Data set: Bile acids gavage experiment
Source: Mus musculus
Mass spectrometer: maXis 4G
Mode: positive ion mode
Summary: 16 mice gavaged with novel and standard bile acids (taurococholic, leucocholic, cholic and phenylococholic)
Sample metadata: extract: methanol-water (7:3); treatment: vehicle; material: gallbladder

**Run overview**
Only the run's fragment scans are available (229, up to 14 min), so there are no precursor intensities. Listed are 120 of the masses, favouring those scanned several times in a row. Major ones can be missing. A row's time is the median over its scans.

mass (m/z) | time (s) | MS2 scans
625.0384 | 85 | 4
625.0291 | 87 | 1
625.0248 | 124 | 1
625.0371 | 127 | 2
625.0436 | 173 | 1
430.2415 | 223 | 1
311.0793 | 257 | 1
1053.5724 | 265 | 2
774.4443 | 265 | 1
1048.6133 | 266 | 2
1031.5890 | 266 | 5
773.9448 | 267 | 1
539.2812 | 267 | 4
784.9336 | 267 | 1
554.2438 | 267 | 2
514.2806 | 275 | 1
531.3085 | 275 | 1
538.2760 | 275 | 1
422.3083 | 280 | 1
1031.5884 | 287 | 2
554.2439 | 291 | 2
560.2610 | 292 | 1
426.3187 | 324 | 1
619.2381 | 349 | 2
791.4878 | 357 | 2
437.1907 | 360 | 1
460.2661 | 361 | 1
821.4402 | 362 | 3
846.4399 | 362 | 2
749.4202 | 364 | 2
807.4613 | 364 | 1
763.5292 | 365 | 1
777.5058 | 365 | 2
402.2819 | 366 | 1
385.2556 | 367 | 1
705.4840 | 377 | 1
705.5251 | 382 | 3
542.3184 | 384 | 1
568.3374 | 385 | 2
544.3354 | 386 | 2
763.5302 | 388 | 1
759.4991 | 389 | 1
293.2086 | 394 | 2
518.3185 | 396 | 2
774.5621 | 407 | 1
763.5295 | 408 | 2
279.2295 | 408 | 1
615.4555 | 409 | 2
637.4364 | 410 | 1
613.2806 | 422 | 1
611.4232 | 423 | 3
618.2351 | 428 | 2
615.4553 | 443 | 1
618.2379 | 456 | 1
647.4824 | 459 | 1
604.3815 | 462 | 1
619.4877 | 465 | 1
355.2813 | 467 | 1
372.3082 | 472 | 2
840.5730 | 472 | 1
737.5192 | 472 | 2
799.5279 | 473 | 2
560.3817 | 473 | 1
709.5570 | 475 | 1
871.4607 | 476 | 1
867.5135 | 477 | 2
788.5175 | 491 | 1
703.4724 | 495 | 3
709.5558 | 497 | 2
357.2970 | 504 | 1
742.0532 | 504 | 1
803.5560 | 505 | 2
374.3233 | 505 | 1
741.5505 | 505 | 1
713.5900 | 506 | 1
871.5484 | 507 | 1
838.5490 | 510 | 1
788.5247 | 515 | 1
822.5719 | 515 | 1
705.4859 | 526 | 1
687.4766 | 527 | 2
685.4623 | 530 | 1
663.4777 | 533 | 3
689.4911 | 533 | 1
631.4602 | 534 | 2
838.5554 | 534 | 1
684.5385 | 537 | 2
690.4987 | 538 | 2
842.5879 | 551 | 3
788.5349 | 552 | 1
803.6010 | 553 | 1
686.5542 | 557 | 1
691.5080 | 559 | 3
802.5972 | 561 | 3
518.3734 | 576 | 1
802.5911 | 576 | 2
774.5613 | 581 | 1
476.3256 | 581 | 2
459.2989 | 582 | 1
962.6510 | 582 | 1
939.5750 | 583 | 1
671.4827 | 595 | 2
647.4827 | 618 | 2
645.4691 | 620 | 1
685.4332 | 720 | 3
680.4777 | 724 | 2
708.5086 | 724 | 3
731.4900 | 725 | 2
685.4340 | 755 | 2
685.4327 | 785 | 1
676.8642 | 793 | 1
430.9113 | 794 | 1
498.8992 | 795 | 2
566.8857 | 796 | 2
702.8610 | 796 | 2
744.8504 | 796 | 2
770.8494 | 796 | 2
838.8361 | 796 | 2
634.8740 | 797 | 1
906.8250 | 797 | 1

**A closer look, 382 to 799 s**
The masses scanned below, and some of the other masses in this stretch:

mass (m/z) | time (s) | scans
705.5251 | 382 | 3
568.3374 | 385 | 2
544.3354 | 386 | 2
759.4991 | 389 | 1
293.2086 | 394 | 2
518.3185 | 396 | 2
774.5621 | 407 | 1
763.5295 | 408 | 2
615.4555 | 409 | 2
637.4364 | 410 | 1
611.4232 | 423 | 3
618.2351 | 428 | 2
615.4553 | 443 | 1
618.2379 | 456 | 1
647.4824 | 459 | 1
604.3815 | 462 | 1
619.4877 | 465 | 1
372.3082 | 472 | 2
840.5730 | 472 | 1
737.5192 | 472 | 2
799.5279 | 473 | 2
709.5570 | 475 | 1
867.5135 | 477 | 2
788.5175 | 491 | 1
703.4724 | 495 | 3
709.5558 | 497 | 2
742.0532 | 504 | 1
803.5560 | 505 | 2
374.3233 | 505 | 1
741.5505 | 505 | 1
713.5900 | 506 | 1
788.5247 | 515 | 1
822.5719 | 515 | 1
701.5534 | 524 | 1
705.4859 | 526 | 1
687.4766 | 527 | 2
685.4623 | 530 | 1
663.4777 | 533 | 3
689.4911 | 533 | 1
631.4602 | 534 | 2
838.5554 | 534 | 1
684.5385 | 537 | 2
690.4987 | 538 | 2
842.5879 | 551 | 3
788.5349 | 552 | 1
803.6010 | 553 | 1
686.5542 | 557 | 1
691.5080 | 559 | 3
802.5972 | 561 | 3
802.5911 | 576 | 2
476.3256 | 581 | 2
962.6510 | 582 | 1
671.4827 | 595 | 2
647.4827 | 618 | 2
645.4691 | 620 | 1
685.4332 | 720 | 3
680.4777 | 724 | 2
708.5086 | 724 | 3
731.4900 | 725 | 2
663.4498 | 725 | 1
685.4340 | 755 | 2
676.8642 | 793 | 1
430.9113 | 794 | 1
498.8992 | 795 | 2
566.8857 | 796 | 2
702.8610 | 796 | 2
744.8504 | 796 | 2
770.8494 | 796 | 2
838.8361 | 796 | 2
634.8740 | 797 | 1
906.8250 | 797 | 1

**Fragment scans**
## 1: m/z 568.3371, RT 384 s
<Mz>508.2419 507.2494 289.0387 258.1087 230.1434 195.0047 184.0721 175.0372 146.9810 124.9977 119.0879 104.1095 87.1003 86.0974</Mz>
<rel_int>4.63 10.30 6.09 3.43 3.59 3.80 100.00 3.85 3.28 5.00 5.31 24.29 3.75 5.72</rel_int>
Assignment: Composition C30H51NO7P+; not identified further. Estimated probability 0.98. Class: Glycerophospholipids.

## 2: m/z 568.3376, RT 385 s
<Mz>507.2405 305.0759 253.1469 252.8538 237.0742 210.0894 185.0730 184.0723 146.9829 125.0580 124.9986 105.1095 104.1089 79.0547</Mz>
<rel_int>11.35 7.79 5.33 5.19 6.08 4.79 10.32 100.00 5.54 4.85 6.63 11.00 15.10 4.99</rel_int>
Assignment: Tentatively the lipid LPC 22:6 (C30H50NO7P, [M+H]+). Estimated probability 0.65.

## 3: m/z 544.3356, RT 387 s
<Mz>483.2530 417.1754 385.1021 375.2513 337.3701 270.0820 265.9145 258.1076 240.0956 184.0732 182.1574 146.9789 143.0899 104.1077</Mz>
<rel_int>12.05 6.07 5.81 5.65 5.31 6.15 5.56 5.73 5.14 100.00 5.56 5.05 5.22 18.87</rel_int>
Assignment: Ion C28H51NO7P+, likely [M+H]+ of C28H50NO7P; structure open. Estimated probability 0.90. Class: Glycerophospholipids.

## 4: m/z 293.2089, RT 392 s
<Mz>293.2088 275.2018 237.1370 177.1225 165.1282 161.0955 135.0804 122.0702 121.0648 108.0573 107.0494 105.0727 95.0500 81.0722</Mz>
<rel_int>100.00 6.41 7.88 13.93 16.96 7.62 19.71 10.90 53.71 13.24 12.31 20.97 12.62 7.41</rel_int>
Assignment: Mass differences fit H2O to 275.2018. Formula: undetermined. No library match.

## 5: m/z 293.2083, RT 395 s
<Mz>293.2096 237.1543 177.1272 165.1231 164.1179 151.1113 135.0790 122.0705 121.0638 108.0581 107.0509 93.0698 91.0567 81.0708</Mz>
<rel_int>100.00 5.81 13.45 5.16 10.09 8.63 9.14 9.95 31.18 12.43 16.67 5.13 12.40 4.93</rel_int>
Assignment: By mass alone: 165.1231 C6H17N2O3+, 93.0698 C7H9+, 81.0708 C6H9+. Formula: undetermined. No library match.

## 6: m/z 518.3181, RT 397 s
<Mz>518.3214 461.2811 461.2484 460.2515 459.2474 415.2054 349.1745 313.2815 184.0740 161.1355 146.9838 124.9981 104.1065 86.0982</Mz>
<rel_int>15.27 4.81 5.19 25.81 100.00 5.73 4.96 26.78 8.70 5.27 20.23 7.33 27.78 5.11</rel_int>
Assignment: Mass differences fit C3H9N to 459.2474. Tentatively the lipid LPC 16:0 (C24H50NO7P, [M+Na]+). Estimated probability 0.64.

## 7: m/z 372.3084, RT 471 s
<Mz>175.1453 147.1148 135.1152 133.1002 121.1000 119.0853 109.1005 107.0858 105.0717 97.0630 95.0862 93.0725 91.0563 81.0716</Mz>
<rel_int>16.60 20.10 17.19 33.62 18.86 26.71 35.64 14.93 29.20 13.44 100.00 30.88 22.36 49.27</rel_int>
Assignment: Probably MG 18:2, C21H38O4, as [M+NH4]+. Estimated probability 0.89.

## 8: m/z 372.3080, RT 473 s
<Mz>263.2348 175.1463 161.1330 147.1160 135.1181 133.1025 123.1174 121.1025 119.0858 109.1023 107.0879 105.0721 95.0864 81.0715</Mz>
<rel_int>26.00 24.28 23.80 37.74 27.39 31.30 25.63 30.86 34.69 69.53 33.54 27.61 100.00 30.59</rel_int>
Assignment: C21H38O4, [M+NH4]+: MG 18:2 or an isomer (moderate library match). Double-bond position and branching are not determined. Class: monoacylglycerol.

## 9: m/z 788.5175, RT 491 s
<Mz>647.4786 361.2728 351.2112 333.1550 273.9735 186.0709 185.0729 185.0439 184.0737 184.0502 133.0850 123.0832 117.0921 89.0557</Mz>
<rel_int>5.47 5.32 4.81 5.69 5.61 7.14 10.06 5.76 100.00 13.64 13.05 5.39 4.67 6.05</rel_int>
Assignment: Tentative composition C45H75NO8P+. Estimated probability 0.66.

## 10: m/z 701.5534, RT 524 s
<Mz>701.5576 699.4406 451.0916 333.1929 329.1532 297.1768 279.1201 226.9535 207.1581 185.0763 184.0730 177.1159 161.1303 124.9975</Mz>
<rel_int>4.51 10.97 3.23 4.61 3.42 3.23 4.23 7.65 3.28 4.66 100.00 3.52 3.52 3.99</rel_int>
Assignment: Level 3: SM 34:2;O2 | C39H77N2O6P | [M+H]+.

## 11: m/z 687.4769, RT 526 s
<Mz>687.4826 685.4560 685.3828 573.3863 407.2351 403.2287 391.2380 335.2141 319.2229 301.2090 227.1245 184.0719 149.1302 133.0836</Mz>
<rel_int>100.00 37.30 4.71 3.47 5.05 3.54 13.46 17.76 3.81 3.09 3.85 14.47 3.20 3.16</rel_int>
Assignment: Formula: undetermined. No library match.

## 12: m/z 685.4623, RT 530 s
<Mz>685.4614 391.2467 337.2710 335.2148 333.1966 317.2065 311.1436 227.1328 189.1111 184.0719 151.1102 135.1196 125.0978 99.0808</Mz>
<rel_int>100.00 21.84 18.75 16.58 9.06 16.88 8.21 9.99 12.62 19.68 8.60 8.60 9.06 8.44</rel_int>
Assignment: Formula: undetermined. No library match.

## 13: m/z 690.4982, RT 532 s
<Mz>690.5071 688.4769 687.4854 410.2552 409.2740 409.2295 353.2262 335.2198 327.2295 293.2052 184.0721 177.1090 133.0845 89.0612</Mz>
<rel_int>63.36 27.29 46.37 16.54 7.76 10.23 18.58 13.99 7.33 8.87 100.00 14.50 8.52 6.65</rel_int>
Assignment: Tentative composition C37H73NO8P+. Estimated probability 0.59.

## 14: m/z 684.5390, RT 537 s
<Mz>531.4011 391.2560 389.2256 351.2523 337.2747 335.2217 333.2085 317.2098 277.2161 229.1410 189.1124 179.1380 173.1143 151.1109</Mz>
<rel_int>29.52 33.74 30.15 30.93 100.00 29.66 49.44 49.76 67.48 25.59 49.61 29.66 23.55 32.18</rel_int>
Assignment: Formula: undetermined. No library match.

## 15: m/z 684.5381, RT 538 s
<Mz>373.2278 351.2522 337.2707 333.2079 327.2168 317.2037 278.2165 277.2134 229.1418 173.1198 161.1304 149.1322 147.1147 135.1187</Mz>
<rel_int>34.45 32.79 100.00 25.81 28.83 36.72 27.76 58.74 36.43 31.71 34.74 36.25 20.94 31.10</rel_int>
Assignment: By mass alone: 149.1322 C11H17+. Formula: undetermined. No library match.

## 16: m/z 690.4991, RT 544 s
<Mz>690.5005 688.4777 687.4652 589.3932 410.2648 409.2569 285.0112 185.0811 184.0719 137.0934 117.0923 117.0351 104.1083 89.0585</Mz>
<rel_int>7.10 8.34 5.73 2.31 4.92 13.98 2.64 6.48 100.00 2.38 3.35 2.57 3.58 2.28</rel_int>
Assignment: phosphatidylcholine; PC 29:1; C37H72NO8P; [M+H]+.

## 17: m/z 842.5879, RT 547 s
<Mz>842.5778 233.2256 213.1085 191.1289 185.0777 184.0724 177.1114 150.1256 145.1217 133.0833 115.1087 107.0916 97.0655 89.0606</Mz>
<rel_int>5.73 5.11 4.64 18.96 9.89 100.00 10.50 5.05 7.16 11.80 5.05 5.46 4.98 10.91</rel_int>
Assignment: Tentative composition C46H85NO10P+. Estimated probability 0.76. Class: Glycerophospholipids.

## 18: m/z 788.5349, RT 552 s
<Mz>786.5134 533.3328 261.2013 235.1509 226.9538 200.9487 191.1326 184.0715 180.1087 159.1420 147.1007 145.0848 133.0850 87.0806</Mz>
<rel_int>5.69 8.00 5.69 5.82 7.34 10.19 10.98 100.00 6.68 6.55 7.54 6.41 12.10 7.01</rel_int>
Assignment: Tentative composition C42H79NO10P+. This scan alone may not settle the call.

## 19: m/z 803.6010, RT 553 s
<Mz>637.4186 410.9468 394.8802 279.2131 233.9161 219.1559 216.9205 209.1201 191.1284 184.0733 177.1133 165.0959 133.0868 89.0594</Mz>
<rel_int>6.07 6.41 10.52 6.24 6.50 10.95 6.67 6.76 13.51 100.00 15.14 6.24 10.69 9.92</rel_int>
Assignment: Probably SM 42:7;O2, C47H83N2O6P, as [M+H]+. Estimated probability 0.76.

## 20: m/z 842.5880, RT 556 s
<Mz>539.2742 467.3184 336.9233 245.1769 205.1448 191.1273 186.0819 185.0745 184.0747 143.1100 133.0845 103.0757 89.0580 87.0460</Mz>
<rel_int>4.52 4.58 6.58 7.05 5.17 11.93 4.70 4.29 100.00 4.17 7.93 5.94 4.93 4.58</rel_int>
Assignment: Tentative composition C46H85NO10P+. Estimated probability 0.56. Class: Glycerophospholipids.

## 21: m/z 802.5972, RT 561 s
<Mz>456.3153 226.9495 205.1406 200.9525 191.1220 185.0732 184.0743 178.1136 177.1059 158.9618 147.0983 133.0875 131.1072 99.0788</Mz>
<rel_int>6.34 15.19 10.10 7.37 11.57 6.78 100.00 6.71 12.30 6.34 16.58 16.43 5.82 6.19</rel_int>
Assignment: Tentatively the lipid PC 36:2;O (C44H84NO9P, [M+H]+). This scan alone may not settle the call. Estimated probability 0.61.

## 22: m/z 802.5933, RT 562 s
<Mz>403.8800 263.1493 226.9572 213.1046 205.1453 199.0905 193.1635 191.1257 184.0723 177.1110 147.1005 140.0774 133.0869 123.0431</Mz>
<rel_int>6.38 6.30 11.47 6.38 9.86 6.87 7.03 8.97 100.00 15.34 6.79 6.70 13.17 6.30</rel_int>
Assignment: Tentatively the lipid PC 36:2;O (C44H84NO9P, [M+H]+). Estimated probability 0.65.

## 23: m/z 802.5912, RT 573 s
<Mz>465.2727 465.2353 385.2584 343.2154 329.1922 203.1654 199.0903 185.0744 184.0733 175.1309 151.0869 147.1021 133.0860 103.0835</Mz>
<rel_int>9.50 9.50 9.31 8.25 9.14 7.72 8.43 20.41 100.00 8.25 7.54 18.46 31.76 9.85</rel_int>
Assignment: Probably PC 36:2;O, C44H84NO9P, as [M+H]+. Estimated probability 0.76.

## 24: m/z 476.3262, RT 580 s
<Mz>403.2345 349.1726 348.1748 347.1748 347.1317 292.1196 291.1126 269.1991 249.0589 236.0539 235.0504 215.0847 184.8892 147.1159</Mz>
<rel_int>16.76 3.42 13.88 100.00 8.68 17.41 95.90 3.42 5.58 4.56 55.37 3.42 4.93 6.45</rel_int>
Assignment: Composition C28H47NO3P+; not identified further. This scan alone may not settle the call.

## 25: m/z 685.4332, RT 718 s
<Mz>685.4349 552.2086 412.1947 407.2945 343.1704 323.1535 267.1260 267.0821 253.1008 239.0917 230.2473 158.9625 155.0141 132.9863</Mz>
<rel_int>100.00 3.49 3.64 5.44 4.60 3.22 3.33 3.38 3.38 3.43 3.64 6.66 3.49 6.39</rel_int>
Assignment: Tentative composition C42H63NaO4P+. This ion alone may not settle the call.

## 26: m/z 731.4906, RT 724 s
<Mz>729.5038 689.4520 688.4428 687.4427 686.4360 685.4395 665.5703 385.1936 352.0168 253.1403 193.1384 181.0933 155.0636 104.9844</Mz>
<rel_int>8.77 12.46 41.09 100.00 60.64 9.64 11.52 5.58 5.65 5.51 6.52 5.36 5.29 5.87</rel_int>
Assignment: Mass differences fit C3H6 to 689.4520, C2H7N to 686.4360. Formula: undetermined. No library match.

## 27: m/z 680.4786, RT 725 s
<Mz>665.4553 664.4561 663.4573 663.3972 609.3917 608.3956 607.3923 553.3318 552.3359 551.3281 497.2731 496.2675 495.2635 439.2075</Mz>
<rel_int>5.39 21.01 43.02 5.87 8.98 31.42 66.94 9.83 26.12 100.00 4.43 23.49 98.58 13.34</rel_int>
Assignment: Mass differences fit NH3 to 663.4573. [M+NH4]+ of C42H63O4P, probably Tris(2,4-di-tert-butylphenyl)phosphate, CC(C)(C)c1ccc(OP(=O)(Oc2ccc(C(C)(C)C)cc2C(C)(C)C)Oc2ccc(C(C)(C)C)cc2C(C)(C)C)c(C(C)(C)C)c1. Estimated probability 0.80. Class: Organic phosphoric acids and derivatives.
Candidates for C42H63O4P [M+NH4]+, with the chance of each:
Tris(2,4-di-tert-butylphenyl)phosphate, CC(C)(C)c1ccc(OP(=O)(Oc2ccc(C(C)(C)C)cc2C(C)(C)C)Oc2ccc(C(C)(C)C)cc2C(C)(C)C)c(C(C)(C)C)c1 80%
not listed 20%

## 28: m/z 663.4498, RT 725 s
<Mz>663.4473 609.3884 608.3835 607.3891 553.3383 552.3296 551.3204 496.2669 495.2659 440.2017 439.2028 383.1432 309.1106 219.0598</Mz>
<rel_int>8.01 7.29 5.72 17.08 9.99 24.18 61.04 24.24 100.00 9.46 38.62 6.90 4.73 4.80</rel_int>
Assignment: Comes out with scan 27, and the two masses fit one molecule, C42H63O4P, as [M+NH4]+ there and [M+H]+ here. Mass differences fit C4H8 to 607.3891. [M+H]+ of C42H63O4P, probably Tris(2,4-di-tert-butylphenyl)phosphate, CC(C)(C)c1ccc(OP(=O)(Oc2ccc(C(C)(C)C)cc2C(C)(C)C)Oc2ccc(C(C)(C)C)cc2C(C)(C)C)c(C(C)(C)C)c1. Estimated probability 0.82. Class: Organic phosphoric acids and derivatives.
Candidates for C42H63O4P [M+H]+, with the chance of each:
Tris(2,4-di-tert-butylphenyl)phosphate, CC(C)(C)c1ccc(OP(=O)(Oc2ccc(C(C)(C)C)cc2C(C)(C)C)Oc2ccc(C(C)(C)C)cc2C(C)(C)C)c(C(C)(C)C)c1 82%
not listed 18%

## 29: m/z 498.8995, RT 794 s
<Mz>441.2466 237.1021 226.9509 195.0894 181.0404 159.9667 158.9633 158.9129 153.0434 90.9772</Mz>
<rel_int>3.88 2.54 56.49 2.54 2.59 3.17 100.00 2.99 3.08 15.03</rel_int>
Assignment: Reads as salt cluster ion. Estimated probability 0.80.

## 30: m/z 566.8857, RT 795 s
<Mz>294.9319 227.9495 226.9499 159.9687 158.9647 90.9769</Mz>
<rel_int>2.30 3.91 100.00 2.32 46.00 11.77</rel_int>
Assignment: Reads as salt cluster ion. Estimated probability 0.80.

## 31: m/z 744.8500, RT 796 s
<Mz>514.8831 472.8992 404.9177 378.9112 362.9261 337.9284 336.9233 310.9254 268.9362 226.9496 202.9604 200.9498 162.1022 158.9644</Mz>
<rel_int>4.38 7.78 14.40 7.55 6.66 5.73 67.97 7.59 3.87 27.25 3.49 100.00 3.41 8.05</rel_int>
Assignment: Likely salt cluster ion: C8H13O22PNa11+. Estimated probability 0.62.

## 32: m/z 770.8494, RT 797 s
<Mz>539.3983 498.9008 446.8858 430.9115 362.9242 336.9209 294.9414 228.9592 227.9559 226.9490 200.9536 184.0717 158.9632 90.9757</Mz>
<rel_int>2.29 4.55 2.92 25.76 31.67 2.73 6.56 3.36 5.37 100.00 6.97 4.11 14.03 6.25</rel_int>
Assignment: Reads as salt cluster ion. This scan alone may not settle the call. Estimated probability 0.88.

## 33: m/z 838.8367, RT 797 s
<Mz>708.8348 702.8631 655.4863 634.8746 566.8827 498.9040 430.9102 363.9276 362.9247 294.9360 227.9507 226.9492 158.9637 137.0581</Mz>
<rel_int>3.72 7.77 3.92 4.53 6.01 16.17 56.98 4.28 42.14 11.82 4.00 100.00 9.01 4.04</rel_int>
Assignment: Reads as salt cluster ion. Estimated probability 0.89.

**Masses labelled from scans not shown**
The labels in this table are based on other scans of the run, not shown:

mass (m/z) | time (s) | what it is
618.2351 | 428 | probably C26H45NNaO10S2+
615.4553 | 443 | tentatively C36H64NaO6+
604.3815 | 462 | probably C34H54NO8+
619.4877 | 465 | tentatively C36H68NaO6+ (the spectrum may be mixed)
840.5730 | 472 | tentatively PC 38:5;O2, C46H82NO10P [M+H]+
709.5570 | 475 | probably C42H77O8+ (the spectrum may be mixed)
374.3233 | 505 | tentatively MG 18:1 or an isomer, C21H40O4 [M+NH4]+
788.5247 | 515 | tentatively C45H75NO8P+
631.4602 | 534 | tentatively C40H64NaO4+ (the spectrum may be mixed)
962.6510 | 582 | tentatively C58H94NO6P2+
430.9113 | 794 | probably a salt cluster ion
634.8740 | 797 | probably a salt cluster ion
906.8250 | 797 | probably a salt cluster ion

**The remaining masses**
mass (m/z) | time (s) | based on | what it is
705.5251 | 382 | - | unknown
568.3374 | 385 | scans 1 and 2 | tentatively LPC 22:6, C30H50NO7P [M+H]+
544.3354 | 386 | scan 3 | probably C28H50NO7P [M+H]+
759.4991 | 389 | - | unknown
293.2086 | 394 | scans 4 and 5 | unknown
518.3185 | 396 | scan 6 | tentatively LPC 16:0, C24H50NO7P [M+Na]+
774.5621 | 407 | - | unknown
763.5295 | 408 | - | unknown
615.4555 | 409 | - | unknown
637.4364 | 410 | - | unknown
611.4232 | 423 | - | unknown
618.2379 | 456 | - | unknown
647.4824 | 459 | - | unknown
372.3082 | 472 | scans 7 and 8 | likely MG 18:2, C21H38O4 [M+NH4]+
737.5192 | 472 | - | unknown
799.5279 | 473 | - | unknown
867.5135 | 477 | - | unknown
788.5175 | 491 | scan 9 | tentatively C45H75NO8P+
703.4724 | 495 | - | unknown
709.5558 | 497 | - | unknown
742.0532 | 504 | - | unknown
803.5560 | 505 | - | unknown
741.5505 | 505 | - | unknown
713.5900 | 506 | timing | probably [2M+H]+ of the molecule that gives 374.3233 (tentatively MG 18:1 or an isomer)
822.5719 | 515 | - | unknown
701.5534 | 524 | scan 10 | SM 34:2;O2, C39H77N2O6P [M+H]+
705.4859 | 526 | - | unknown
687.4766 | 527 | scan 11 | unknown
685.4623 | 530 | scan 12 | unknown
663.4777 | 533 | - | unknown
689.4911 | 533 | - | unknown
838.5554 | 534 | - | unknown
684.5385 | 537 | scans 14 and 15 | unknown
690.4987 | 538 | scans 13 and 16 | PC 29:1, C37H72NO8P [M+H]+
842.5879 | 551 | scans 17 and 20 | tentatively C46H85NO10P+
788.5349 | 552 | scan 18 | tentatively C42H79NO10P+
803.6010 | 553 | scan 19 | likely SM 42:7;O2, C47H83N2O6P [M+H]+
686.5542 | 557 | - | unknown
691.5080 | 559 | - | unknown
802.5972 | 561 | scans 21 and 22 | tentatively PC 36:2;O, C44H84NO9P [M+H]+
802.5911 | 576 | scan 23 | likely PC 36:2;O, C44H84NO9P [M+H]+
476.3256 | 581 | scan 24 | probably C28H47NO3P+
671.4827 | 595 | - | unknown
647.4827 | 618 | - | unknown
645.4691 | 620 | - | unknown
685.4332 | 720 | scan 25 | tentatively C42H63NaO4P+
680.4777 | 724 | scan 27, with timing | probably [M+NH4]+ of the molecule that gives 663.4498 (likely Tris(2,4-di-tert-butylphenyl)phosphate), usually a lab contaminant
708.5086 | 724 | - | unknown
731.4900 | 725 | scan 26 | unknown
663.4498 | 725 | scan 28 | likely Tris(2,4-di-tert-butylphenyl)phosphate, C42H63O4P [M+H]+, usually a lab contaminant
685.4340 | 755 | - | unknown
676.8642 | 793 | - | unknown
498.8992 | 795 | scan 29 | probably a salt cluster ion
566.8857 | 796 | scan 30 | probably a salt cluster ion
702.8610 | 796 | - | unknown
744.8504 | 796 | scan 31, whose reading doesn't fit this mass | unknown
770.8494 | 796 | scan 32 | probably a salt cluster ion
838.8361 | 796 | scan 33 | probably a salt cluster ion

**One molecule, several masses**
- At 505 s, 2 masses probably come from one molecule, tentatively MG 18:1 or an isomer (C21H40O4): 374.3233 [M+NH4]+ and 713.5900 [2M+H]+.
- At 725 s, 2 masses probably come from one molecule, likely Tris(2,4-di-tert-butylphenyl)phosphate (C42H63O4P), usually a lab contaminant: 663.4498 [M+H]+ and 680.4777 [M+NH4]+.